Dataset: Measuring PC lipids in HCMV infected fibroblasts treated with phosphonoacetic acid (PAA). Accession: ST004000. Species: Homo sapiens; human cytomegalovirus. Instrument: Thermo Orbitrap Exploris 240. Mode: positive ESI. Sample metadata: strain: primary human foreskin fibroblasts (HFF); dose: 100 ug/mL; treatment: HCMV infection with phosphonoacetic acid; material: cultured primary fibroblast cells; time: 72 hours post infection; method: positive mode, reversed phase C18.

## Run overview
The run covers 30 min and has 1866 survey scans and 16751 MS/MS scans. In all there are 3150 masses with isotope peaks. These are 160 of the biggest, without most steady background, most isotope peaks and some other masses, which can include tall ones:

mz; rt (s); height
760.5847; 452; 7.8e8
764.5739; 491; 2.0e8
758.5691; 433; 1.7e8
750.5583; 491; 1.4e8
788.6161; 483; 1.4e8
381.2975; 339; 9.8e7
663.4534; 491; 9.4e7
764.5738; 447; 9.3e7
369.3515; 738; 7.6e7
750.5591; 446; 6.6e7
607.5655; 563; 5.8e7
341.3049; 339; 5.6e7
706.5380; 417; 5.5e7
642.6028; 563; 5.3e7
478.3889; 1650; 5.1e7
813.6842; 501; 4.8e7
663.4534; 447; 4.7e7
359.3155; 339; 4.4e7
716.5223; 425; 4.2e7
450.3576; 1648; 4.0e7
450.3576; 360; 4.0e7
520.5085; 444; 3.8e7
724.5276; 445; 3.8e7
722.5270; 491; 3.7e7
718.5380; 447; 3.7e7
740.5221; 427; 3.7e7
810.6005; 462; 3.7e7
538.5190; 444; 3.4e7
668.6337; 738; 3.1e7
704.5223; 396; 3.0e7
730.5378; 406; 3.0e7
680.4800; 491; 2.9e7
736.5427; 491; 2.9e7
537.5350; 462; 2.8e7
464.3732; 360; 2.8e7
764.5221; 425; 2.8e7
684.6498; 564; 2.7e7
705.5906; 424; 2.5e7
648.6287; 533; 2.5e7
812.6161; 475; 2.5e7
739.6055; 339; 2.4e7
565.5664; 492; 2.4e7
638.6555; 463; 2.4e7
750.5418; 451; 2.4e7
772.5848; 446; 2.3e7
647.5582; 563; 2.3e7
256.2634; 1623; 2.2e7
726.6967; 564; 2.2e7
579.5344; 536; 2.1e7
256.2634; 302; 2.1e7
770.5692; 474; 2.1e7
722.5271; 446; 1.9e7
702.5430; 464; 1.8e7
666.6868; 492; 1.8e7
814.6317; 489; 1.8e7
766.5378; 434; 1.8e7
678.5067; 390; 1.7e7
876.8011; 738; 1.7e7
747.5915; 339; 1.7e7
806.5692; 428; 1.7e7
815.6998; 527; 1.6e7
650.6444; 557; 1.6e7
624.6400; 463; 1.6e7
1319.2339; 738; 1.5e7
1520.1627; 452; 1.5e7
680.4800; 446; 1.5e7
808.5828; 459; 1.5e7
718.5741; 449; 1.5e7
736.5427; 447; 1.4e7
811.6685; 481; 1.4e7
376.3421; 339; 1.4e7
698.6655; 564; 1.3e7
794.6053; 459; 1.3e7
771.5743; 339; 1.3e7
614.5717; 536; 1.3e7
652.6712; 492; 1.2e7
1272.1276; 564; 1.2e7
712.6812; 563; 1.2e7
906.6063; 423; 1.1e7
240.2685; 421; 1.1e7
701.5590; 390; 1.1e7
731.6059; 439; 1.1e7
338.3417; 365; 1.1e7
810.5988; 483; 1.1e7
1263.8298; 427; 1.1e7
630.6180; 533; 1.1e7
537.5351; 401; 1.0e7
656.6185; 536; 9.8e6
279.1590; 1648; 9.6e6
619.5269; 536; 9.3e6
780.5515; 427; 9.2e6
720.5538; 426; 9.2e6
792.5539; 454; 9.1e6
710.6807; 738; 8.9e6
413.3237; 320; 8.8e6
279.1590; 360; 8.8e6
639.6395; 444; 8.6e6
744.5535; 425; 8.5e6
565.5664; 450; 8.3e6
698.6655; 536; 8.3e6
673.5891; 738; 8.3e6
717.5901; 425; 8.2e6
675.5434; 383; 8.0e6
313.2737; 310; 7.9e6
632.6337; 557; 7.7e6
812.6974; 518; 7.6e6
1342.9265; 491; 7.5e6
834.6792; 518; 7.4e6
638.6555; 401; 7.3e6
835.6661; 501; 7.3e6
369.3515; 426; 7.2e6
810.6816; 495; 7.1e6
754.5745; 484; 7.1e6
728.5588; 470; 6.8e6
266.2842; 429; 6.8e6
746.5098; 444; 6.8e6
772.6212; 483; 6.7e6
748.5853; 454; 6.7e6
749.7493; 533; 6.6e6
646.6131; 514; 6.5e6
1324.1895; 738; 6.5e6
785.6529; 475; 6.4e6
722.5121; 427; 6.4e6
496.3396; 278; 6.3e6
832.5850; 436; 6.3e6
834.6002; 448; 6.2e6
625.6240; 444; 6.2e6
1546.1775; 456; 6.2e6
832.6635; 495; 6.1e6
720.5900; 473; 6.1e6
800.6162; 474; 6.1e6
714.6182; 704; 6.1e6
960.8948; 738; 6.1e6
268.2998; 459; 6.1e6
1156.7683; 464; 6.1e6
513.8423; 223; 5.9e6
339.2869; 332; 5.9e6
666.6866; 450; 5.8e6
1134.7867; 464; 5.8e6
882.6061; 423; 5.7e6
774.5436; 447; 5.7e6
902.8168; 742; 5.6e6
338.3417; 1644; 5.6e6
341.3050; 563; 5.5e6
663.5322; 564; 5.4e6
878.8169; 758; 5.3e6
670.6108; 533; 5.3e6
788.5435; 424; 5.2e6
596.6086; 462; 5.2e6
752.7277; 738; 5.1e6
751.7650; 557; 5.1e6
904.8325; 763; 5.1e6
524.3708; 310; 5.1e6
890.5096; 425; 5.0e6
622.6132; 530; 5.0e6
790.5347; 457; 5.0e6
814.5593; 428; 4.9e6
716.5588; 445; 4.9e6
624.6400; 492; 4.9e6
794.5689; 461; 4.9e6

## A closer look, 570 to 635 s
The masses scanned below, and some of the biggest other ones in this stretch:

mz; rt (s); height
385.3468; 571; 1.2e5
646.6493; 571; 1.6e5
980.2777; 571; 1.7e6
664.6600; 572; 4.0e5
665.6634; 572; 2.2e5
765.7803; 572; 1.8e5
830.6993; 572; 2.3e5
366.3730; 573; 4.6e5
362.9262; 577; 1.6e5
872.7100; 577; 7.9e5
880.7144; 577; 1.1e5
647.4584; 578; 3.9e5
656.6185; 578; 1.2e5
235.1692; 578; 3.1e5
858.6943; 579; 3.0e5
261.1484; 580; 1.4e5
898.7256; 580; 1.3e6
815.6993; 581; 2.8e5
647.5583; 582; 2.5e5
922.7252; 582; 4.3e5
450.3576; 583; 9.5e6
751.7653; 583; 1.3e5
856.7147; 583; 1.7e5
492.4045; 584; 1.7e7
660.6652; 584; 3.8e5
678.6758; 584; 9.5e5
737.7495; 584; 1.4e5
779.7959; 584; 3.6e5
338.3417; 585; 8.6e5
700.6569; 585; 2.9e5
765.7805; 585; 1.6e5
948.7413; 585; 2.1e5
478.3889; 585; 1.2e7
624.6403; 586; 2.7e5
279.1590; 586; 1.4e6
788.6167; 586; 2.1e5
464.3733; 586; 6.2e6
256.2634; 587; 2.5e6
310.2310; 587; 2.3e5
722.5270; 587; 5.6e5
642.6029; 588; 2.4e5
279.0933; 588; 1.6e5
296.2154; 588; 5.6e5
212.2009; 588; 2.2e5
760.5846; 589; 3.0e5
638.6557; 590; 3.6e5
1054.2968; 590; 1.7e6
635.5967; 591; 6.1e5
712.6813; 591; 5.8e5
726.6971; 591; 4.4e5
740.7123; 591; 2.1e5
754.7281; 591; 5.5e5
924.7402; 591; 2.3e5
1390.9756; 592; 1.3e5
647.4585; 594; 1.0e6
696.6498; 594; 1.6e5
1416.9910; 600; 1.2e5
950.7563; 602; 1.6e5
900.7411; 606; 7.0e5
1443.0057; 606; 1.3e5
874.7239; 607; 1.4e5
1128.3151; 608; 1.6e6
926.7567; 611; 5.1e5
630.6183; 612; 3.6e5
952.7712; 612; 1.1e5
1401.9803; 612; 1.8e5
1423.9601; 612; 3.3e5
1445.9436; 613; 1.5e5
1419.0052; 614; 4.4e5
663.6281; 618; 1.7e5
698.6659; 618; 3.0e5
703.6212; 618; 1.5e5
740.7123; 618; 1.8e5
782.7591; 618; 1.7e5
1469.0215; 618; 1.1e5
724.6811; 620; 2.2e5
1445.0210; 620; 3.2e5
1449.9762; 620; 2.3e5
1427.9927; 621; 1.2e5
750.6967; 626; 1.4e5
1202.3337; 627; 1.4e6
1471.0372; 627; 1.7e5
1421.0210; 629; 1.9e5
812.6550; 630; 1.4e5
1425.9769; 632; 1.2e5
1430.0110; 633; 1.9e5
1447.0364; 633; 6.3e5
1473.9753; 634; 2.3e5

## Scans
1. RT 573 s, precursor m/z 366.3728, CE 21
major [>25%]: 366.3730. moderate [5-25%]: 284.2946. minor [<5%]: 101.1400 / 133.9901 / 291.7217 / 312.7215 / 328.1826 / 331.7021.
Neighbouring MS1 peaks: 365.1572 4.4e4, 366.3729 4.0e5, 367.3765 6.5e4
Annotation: Best ion formula, uncertain: C24H48NO+. Estimated probability 0.68.
Peak formulas, by exact mass: 366.3730: C24H48NO+ (precursor); 284.2946: C18H38NO+

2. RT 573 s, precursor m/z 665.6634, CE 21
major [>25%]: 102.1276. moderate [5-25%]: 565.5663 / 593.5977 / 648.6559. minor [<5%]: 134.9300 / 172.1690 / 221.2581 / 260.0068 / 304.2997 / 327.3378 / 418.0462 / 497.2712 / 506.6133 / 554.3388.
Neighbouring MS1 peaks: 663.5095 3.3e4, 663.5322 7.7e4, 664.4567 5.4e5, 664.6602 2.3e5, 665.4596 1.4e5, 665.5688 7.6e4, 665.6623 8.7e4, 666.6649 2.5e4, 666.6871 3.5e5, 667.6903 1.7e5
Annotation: Likely the lipid Cer 43:1;O2 (C43H85NO3, [M+H]+). What was isolated is the M+1 isotope of that ion. Estimated probability 0.85. The spectrum may be mixed.

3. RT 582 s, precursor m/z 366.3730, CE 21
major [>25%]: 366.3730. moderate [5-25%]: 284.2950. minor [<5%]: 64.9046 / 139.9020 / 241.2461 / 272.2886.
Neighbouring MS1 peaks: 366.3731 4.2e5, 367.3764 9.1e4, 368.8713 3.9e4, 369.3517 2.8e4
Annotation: Composition C24H48NO+; not identified further. Estimated probability 0.92.
Peak formulas, by exact mass: 366.3730: C24H48NO+ (precursor); 284.2950: C18H38NO+
Structure candidates for C24H47NO [M+H]+, most likely first: N-cyclohexyloctadecanamide, CCCCCCCCCCCCCCCCCC(=O)NC1CCCCC1 0.11; something else 0.89

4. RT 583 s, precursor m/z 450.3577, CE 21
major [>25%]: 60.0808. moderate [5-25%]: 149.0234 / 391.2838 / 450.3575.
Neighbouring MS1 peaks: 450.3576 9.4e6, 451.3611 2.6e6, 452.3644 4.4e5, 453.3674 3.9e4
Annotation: Composition C27H48NO4+; not identified further. Estimated probability 0.97.
Peak formulas, by exact mass: 450.3575: C27H48NO4+ (precursor); 391.2838: C24H39O4+; 149.0234: C8H5O3+; 60.0808: C3H10N+

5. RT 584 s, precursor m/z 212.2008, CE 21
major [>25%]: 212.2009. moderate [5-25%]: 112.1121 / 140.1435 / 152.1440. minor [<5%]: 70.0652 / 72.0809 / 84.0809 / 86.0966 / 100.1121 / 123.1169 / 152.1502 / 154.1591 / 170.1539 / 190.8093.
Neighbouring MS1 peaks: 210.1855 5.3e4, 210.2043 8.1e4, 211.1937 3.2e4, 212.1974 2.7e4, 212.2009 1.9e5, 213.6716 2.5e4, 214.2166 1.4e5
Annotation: Composition C13H26NO+; not identified further. Estimated probability 0.99.
Peak formulas, by exact mass: 212.2009: C13H26NO+ (precursor); 170.1539: C10H20NO+; 154.1591: C10H20N+; 152.1440: C10H18N+; 140.1435: C9H18N+; 123.1169: C9H15+; 112.1121: C7H14N+; 100.1121: C6H14N+; 86.0966: C5H12N+; 84.0809: C5H10N+; 72.0809: C4H10N+; 70.0652: C4H8N+

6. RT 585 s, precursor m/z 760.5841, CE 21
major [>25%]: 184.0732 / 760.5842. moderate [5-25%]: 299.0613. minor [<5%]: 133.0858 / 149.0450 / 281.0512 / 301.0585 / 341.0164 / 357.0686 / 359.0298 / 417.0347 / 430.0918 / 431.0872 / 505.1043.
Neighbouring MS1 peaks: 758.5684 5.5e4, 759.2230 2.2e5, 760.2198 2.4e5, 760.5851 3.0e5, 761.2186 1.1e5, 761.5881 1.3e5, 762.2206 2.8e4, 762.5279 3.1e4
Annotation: Ion C42H83NO8P+, likely [M+H]+ of C42H82NO8P; structure open. Estimated probability 0.96.
Peak formulas, by exact mass: 760.5842: C42H83NO8P+ (precursor); 184.0732: C5H15NO4P+

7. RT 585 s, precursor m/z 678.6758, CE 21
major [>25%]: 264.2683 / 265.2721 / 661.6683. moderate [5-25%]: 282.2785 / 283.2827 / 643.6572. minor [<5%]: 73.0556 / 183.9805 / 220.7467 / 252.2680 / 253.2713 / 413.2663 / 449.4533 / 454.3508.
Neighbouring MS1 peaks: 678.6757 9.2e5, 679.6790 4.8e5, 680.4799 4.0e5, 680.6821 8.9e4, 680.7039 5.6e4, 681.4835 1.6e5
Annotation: Level 3: Cer 18:1;O2/26:0 | C44H87NO3 | [M+H]+.
Peak formulas, by exact mass: 282.2785: C18H36NO+; 264.2683: C18H34N+

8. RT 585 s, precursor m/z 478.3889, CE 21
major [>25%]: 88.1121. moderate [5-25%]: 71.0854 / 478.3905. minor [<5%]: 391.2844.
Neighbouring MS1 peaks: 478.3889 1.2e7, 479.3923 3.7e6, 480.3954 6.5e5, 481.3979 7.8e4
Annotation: Best ion formula, uncertain: C29H52NO4+. Estimated probability 0.78.
Peak formulas, by exact mass: 478.3905: C29H52NO4+ (precursor); 88.1121: C5H14N+; 71.0854: C5H11+

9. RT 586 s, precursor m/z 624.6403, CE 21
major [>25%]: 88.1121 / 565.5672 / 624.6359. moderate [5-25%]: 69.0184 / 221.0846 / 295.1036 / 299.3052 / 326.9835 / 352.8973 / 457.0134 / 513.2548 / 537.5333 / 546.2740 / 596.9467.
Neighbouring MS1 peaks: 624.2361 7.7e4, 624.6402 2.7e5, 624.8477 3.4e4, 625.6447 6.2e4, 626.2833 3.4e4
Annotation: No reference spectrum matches. Ranked ion formulas (unconfirmed): C39H82N3O2+ 0.10. Precursor loses C3H9N to 565.5672.

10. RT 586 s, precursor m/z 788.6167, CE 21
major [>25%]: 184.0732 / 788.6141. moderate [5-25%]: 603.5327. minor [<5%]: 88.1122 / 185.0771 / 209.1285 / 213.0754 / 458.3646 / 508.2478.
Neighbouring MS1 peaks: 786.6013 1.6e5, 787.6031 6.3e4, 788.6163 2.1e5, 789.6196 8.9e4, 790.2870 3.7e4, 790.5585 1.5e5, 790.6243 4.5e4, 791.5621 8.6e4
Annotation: Level 3: PC 36:1 | C44H86NO8P | [M+H]+.
Peak formulas, by exact mass: 788.6141: C44H87NO8P+ (precursor); 184.0732: C5H15NO4P+

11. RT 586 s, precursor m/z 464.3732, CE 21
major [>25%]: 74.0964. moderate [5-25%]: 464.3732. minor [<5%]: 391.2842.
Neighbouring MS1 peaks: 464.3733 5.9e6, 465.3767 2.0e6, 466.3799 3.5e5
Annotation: Best ion formula, uncertain: C28H50NO4+. Estimated probability 0.78.
Peak formulas, by exact mass: 464.3732: C28H50NO4+ (precursor); 74.0964: C4H12N+

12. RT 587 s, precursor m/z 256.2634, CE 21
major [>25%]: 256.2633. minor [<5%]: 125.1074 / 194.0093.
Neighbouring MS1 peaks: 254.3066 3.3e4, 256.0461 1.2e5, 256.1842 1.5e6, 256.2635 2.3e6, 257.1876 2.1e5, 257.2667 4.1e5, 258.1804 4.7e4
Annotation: Composition C16H34NO+; not identified further. May be an in-source fragment.

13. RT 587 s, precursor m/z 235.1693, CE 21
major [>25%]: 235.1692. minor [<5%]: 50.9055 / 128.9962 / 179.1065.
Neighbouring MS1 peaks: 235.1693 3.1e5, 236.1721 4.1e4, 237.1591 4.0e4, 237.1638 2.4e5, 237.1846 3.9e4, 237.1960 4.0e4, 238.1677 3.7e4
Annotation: Best ion formula, uncertain: C15H23O2+. Estimated probability 0.83.
Peak formulas, by exact mass: 235.1692: C15H23O2+ (precursor); 179.1065: C11H15O2+

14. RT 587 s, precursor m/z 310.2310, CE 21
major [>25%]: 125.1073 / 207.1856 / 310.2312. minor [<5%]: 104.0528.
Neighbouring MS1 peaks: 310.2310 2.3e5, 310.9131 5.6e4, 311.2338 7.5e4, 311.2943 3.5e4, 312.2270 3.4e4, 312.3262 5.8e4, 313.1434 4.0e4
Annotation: Tentatively N,N'-dicyclohexylthiomorpholine-4-carboximidamide, C1CCC(N=C(NC2CCCCC2)N2CCSCC2)CC1 (C17H31N3S, [M+H]+). Estimated probability 0.57.
Peak formulas, by exact mass: 310.2312: C17H32N3S+ (precursor); 207.1856: C13H23N2+; 125.1073: C7H13N2+; 104.0528: C4H10NS+
Structure candidates for C17H31N3S [M+H]+, most likely first: N,N'-dicyclohexylthiomorpholine-4-carboximidamide, C1CCC(N=C(NC2CCCCC2)N2CCSCC2)CC1 0.57; something else 0.43

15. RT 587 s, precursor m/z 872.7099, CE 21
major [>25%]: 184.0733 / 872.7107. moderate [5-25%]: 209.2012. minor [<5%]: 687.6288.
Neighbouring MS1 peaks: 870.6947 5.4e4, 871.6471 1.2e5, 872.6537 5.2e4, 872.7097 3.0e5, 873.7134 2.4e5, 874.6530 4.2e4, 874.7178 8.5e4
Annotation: phosphatidylcholine; PC 42:1; C50H98NO8P; [M+H]+.
Peak formulas, by exact mass: 872.7107: C50H99NO8P+ (precursor); 184.0733: C5H15NO4P+

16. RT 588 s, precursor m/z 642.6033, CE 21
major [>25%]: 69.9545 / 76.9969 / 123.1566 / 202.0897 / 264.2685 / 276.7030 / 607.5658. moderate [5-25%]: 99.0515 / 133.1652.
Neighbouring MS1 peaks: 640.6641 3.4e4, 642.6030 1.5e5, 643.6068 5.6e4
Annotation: Composition C39H80NO5+; not identified further.

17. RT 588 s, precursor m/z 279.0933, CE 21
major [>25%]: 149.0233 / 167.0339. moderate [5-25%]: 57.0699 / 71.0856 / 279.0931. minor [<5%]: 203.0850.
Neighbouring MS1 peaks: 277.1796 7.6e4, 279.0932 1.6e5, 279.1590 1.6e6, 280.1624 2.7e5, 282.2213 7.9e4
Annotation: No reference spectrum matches. No confident formula. The spectrum may be mixed.

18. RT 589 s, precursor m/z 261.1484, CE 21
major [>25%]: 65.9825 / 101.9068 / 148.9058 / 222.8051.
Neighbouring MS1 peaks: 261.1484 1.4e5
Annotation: Best ion formula, uncertain: C16H21O3+. This scan alone may not settle the call.

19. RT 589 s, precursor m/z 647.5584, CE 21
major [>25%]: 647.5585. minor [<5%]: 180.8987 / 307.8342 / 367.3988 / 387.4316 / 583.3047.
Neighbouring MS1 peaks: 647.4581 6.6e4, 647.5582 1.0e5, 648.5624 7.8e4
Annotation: Composition C39H76NaO5+; not identified further. Another ion of the same compound would help confirm this.

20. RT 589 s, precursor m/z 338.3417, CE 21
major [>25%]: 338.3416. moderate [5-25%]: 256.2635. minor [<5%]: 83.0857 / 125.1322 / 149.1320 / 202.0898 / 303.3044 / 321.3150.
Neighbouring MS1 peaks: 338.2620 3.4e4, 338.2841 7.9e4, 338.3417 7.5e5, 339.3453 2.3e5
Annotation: Ion C22H44NO+, likely [M+H]+ of C22H43NO; structure open. Estimated probability 0.74.
Peak formulas, by exact mass: 338.3416: C22H44NO+ (precursor); 321.3150: C22H41O+; 303.3044: C22H39+; 256.2635: C16H34NO+; 149.1320: C11H17+; 125.1322: C9H17+; 83.0857: C6H11+
Structure candidates for C22H43NO [M+H]+, most likely first: N-cyclohexylhexadecanamide, CCCCCCCCCCCCCCCC(=O)NC1CCCCC1 0.11; something else 0.89

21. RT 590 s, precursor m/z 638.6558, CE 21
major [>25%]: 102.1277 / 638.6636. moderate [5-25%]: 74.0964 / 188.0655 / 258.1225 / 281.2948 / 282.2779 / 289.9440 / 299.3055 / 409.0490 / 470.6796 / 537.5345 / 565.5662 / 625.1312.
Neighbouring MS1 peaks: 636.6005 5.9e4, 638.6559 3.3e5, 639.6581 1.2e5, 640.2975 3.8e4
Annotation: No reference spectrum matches. Ranked ion formulas (unconfirmed): C40H84N3O2+ 0.47.

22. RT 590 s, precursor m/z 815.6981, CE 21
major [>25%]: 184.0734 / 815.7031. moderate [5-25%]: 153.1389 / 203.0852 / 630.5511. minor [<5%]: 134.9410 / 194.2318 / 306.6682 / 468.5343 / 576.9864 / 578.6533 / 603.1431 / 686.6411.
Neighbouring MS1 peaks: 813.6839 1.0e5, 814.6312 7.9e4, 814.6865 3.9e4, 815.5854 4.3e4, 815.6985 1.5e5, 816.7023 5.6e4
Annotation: [M+H]+ of SM 42:1;O2, C47H95N2O6P (rule-based lipid annotation).
Peak formulas, by exact mass: 815.7031: C47H96N2O6P+ (precursor); 203.0852: C16H11+; 184.0734: C5H15NO4P+; 153.1389: C9H17N2+

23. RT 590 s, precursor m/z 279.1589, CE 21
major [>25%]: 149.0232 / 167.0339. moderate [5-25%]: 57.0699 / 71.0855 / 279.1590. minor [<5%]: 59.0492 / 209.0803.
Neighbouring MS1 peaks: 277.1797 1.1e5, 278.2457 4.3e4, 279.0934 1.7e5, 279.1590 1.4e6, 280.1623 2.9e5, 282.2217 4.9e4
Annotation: Tentatively MEHP, CCCCC(CC)COC(=O)c1ccccc1C(=O)O (C16H22O4, [M+H]+). Estimated probability 0.67.
Peak formulas, by exact mass: 279.1590: C16H23O4+ (precursor); 167.0339: C8H7O4+; 149.0232: C8H5O3+; 71.0855: C5H11+; 57.0699: C4H9+
Structure candidates for C16H22O4 [M+H]+, most likely first: MEHP, CCCCC(CC)COC(=O)c1ccccc1C(=O)O 0.67; Octyl hydrogen phthalate, CCCCCCCCOC(=O)c1ccccc1C(=O)O 0.04; something else 0.29

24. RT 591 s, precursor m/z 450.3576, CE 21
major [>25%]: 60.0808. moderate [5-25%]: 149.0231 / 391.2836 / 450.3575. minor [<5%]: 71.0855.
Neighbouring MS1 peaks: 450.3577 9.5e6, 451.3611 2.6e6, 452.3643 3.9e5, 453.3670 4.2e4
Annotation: Composition C27H48NO4+; not identified further. Estimated probability 0.97.
Peak formulas, by exact mass: 450.3575: C27H48NO4+ (precursor); 391.2836: C24H39O4+; 149.0231: C8H5O3+; 60.0808: C3H10N+

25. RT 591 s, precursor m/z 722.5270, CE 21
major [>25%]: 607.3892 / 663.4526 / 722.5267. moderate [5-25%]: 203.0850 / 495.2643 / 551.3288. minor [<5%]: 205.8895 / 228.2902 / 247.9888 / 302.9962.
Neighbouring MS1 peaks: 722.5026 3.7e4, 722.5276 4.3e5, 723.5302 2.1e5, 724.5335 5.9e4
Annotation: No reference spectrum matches. Ranked ion formulas (unconfirmed): C45H73NO4P+ 0.39. Precursor loses C3H9N to 663.4526.

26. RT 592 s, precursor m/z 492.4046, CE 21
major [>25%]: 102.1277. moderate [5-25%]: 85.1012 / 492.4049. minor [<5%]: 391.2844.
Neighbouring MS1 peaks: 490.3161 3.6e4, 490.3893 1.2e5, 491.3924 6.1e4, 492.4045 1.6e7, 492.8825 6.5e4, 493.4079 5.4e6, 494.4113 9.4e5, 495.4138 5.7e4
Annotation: Tentatively CCCCCCNC(=O)CCC(C)C1CCC2C3C(O)CC4CC(O)CCC4(C)C3CC(O)C12C (C30H53NO4, [M+H]+). Estimated probability 0.51.
Peak formulas, by exact mass: 492.4049: C30H54NO4+ (precursor); 102.1277: C6H16N+; 85.1012: C6H13+
Structure candidates for C30H53NO4 [M+H]+, most likely first: CCCCCCNC(=O)CCC(C)C1CCC2C3C(O)CC4CC(O)CCC4(C)C3CC(O)C12C 0.51; CCCCCCNC(=O)CCC(C)C1CCC2C3C(O)C(O)C4CC(O)CCC4(C)C3CCC12C (in silico) 0.04; something else 0.45

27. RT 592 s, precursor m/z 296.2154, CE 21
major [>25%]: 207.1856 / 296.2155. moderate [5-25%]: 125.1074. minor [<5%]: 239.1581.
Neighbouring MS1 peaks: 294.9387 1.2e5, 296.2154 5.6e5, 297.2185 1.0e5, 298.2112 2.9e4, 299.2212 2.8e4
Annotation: Best ion formula, uncertain: C16H30N3S+. Estimated probability 0.52.
Peak formulas, by exact mass: 296.2155: C16H30N3S+ (precursor); 207.1856: C13H23N2+; 125.1074: C7H13N2+

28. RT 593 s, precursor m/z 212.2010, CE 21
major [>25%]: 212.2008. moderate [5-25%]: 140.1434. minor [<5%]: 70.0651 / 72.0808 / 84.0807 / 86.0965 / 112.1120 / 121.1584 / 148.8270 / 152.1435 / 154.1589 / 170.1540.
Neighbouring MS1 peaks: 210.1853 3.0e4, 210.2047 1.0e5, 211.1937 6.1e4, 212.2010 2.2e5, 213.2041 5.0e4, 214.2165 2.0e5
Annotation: Composition C13H26NO+; not identified further. Estimated probability 0.99.
Peak formulas, by exact mass: 212.2008: C13H26NO+ (precursor); 170.1540: C10H20NO+; 154.1589: C10H20N+; 152.1435: C10H18N+; 140.1434: C9H18N+; 112.1120: C7H14N+; 86.0965: C5H12N+; 84.0807: C5H10N+; 72.0808: C4H10N+; 70.0651: C4H8N+

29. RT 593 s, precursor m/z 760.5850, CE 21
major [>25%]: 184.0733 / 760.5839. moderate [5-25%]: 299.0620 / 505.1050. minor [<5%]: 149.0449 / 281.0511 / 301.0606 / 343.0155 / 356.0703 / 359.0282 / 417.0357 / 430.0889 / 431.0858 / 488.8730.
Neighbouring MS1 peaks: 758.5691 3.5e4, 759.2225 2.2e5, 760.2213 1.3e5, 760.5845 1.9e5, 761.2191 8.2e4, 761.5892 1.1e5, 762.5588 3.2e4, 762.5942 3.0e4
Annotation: Ion C42H83NO8P+, likely [M+H]+ of C42H82NO8P; structure open. Estimated probability 0.94.
Peak formulas, by exact mass: 760.5839: C42H83NO8P+ (precursor); 184.0733: C5H15NO4P+; 149.0449: C5H9O5+

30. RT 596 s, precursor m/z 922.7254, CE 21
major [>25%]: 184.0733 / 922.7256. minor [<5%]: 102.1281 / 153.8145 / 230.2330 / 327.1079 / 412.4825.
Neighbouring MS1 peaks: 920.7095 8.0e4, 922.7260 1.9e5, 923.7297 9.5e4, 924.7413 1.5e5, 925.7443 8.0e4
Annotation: Level 3: PC 46:4 | C54H100NO8P | [M+H]+.
Peak formulas, by exact mass: 922.7256: C54H101NO8P+ (precursor); 184.0733: C5H15NO4P+; 102.1281: C6H16N+

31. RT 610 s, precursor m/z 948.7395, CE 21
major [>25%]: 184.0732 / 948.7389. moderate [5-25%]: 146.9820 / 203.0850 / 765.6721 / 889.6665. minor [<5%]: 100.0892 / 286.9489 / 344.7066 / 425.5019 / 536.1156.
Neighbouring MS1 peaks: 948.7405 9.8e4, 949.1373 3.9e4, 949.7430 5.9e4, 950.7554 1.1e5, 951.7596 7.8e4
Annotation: Best ion formula, uncertain: C54H104NNaO8P+. Another ion of the same compound would help confirm this. Estimated probability 0.79.
Peak formulas, by exact mass: 948.7389: C54H104NNaO8P+ (precursor); 889.6665: C51H95NaO8P+; 203.0850: C16H11+; 146.9820: C2H5NaO4P+

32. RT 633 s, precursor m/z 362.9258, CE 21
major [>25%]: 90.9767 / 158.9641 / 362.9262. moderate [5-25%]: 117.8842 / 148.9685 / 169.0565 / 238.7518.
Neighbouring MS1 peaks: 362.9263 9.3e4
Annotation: Likely salt cluster ion. Estimated probability 0.65.

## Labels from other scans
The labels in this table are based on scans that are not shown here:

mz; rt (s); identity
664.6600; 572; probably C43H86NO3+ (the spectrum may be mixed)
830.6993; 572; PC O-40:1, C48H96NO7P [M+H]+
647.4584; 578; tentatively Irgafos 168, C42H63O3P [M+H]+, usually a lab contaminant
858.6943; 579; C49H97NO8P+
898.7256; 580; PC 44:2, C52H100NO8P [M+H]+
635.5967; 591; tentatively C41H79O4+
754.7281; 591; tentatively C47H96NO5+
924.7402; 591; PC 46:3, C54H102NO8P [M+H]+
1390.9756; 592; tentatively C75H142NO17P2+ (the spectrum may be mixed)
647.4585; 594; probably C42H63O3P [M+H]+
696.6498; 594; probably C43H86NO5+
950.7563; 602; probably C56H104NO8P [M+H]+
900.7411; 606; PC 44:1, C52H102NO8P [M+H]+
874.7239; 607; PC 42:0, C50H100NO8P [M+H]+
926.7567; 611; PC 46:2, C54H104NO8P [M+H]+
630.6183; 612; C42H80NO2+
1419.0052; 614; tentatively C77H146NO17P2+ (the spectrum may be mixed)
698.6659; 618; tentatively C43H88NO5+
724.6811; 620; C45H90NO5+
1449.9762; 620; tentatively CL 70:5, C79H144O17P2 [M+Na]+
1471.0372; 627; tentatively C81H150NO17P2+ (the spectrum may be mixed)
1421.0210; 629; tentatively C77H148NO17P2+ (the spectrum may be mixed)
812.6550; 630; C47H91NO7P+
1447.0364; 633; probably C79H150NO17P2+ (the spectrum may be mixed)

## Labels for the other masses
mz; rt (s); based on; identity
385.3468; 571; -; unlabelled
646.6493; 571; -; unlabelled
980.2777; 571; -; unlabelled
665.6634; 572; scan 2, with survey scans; probably an isotope peak of 664.6600
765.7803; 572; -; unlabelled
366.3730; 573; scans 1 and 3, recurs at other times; tentatively C24H48NO+ (perhaps background, or a peak's tail)
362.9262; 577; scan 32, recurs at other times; probably a salt cluster ion (perhaps background, or a peak's tail)
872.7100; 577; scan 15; PC 42:1, C50H98NO8P [M+H]+
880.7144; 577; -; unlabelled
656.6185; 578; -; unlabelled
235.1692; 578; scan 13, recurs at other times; tentatively C15H23O2+ (perhaps background, or a peak's tail)
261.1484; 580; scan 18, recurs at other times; tentatively C16H21O3+ (perhaps background, or a peak's tail)
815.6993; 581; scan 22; SM 42:1;O2, C47H95N2O6P [M+H]+
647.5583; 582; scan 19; probably C39H76NaO5+
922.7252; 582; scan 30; PC 46:4, C54H100NO8P [M+H]+
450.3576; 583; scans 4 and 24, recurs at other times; C27H48NO4+ (perhaps background, or a peak's tail)
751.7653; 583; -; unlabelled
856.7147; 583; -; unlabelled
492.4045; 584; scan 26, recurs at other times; tentatively CCCCCCNC(=O)CCC(C)C1CCC2C3C(O)CC4CC(O)CCC4(C)C3CC(O)C12C, C30H53NO4 [M+H]+ (perhaps background, or a peak's tail)
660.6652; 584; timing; probably [M+H-H2O]+ of the molecule that gives 678.6758 (Cer 18:1;O2/26:0)
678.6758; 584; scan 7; Cer 18:1;O2/26:0, C44H87NO3 [M+H]+
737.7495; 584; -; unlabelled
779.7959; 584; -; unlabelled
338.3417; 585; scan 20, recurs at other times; probably C22H43NO [M+H]+ (perhaps background, or a peak's tail)
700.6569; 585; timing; probably [M+Na]+ of the molecule that gives 678.6758 (Cer 18:1;O2/26:0)
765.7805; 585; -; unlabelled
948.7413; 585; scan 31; tentatively C54H104NNaO8P+
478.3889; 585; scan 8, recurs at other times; tentatively C29H52NO4+ (perhaps background, or a peak's tail)
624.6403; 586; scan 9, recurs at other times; unlabelled (perhaps background, or a peak's tail)
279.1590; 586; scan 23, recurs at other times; tentatively MEHP, C16H22O4 [M+H]+, usually a lab contaminant (perhaps background, or a peak's tail)
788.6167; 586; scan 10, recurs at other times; PC 36:1, C44H86NO8P [M+H]+ (perhaps background, or a peak's tail)
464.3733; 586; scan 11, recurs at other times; tentatively C28H50NO4+ (perhaps background, or a peak's tail)
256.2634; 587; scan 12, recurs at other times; probably C16H34NO+ (perhaps background, or a peak's tail)
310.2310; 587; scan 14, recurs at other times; tentatively N,N'-dicyclohexylthiomorpholine-4-carboximidamide, C17H31N3S [M+H]+ (perhaps background, or a peak's tail)
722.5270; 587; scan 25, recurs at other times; unlabelled (perhaps background, or a peak's tail)
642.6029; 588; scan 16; probably C39H80NO5+
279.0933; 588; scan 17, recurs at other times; unlabelled (perhaps background, or a peak's tail)
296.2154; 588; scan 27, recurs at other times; tentatively C16H30N3S+ (perhaps background, or a peak's tail)
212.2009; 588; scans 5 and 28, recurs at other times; C13H26NO+ (perhaps background, or a peak's tail)
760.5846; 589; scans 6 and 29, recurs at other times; probably C42H82NO8P [M+H]+ (perhaps background, or a peak's tail)
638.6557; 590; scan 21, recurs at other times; unlabelled (perhaps background, or a peak's tail)
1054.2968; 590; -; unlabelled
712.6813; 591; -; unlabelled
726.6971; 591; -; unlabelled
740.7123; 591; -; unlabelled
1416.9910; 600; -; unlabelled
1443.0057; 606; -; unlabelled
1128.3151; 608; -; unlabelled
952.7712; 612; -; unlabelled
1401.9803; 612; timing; probably [M+H]+ of the molecule that gives 1419.0052 (tentatively C77H142O17P2)
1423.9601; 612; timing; probably [M+Na]+ of the molecule that gives 1419.0052 (tentatively C77H142O17P2)
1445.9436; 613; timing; probably [M+2Na-H]+ of the molecule that gives 1419.0052 (tentatively C77H142O17P2)
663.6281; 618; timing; probably [M+H-H2O]+ of the molecule that gives 698.6659 (tentatively C43H84O5)
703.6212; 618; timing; probably [M+Na]+ of the molecule that gives 698.6659 (tentatively C43H84O5)
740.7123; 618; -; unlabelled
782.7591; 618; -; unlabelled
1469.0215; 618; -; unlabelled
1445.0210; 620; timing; probably [M+NH4]+ of the molecule that gives 1449.9762 (tentatively CL 70:5)
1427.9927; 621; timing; probably [M+H]+ of the molecule that gives 1449.9762 (tentatively CL 70:5)
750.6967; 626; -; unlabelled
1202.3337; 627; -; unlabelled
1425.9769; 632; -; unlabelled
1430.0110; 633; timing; probably [M+H]+ of the molecule that gives 1447.0364 (C79H146O17P2)
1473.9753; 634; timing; probably [M+2Na-H]+ of the molecule that gives 1447.0364 (C79H146O17P2)

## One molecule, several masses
- At 584 s, 3 masses probably come from one molecule, Cer 18:1;O2/26:0 (C44H87NO3): 678.6758 [M+H]+, 700.6569 [M+Na]+ and 660.6652 [M+H-H2O]+.
- At 614 s, 4 masses probably come from one molecule, C77H142O17P2: 1419.0052 [M+NH4]+, 1401.9803 [M+H]+, 1423.9601 [M+Na]+ and 1445.9436 [M+2Na-H]+.
- At 618 s, 3 masses probably come from one molecule, C43H84O5: 698.6659 [M+NH4]+, 703.6212 [M+Na]+ and 663.6281 [M+H-H2O]+.
- At 620 s, 3 masses probably come from one molecule, tentatively CL 70:5 (C79H144O17P2): 1449.9762 [M+Na]+, 1427.9927 [M+H]+ and 1445.0210 [M+NH4]+.
- At 633 s, 3 masses probably come from one molecule, C79H146O17P2: 1447.0364 [M+NH4]+, 1430.0110 [M+H]+ and 1473.9753 [M+2Na-H]+.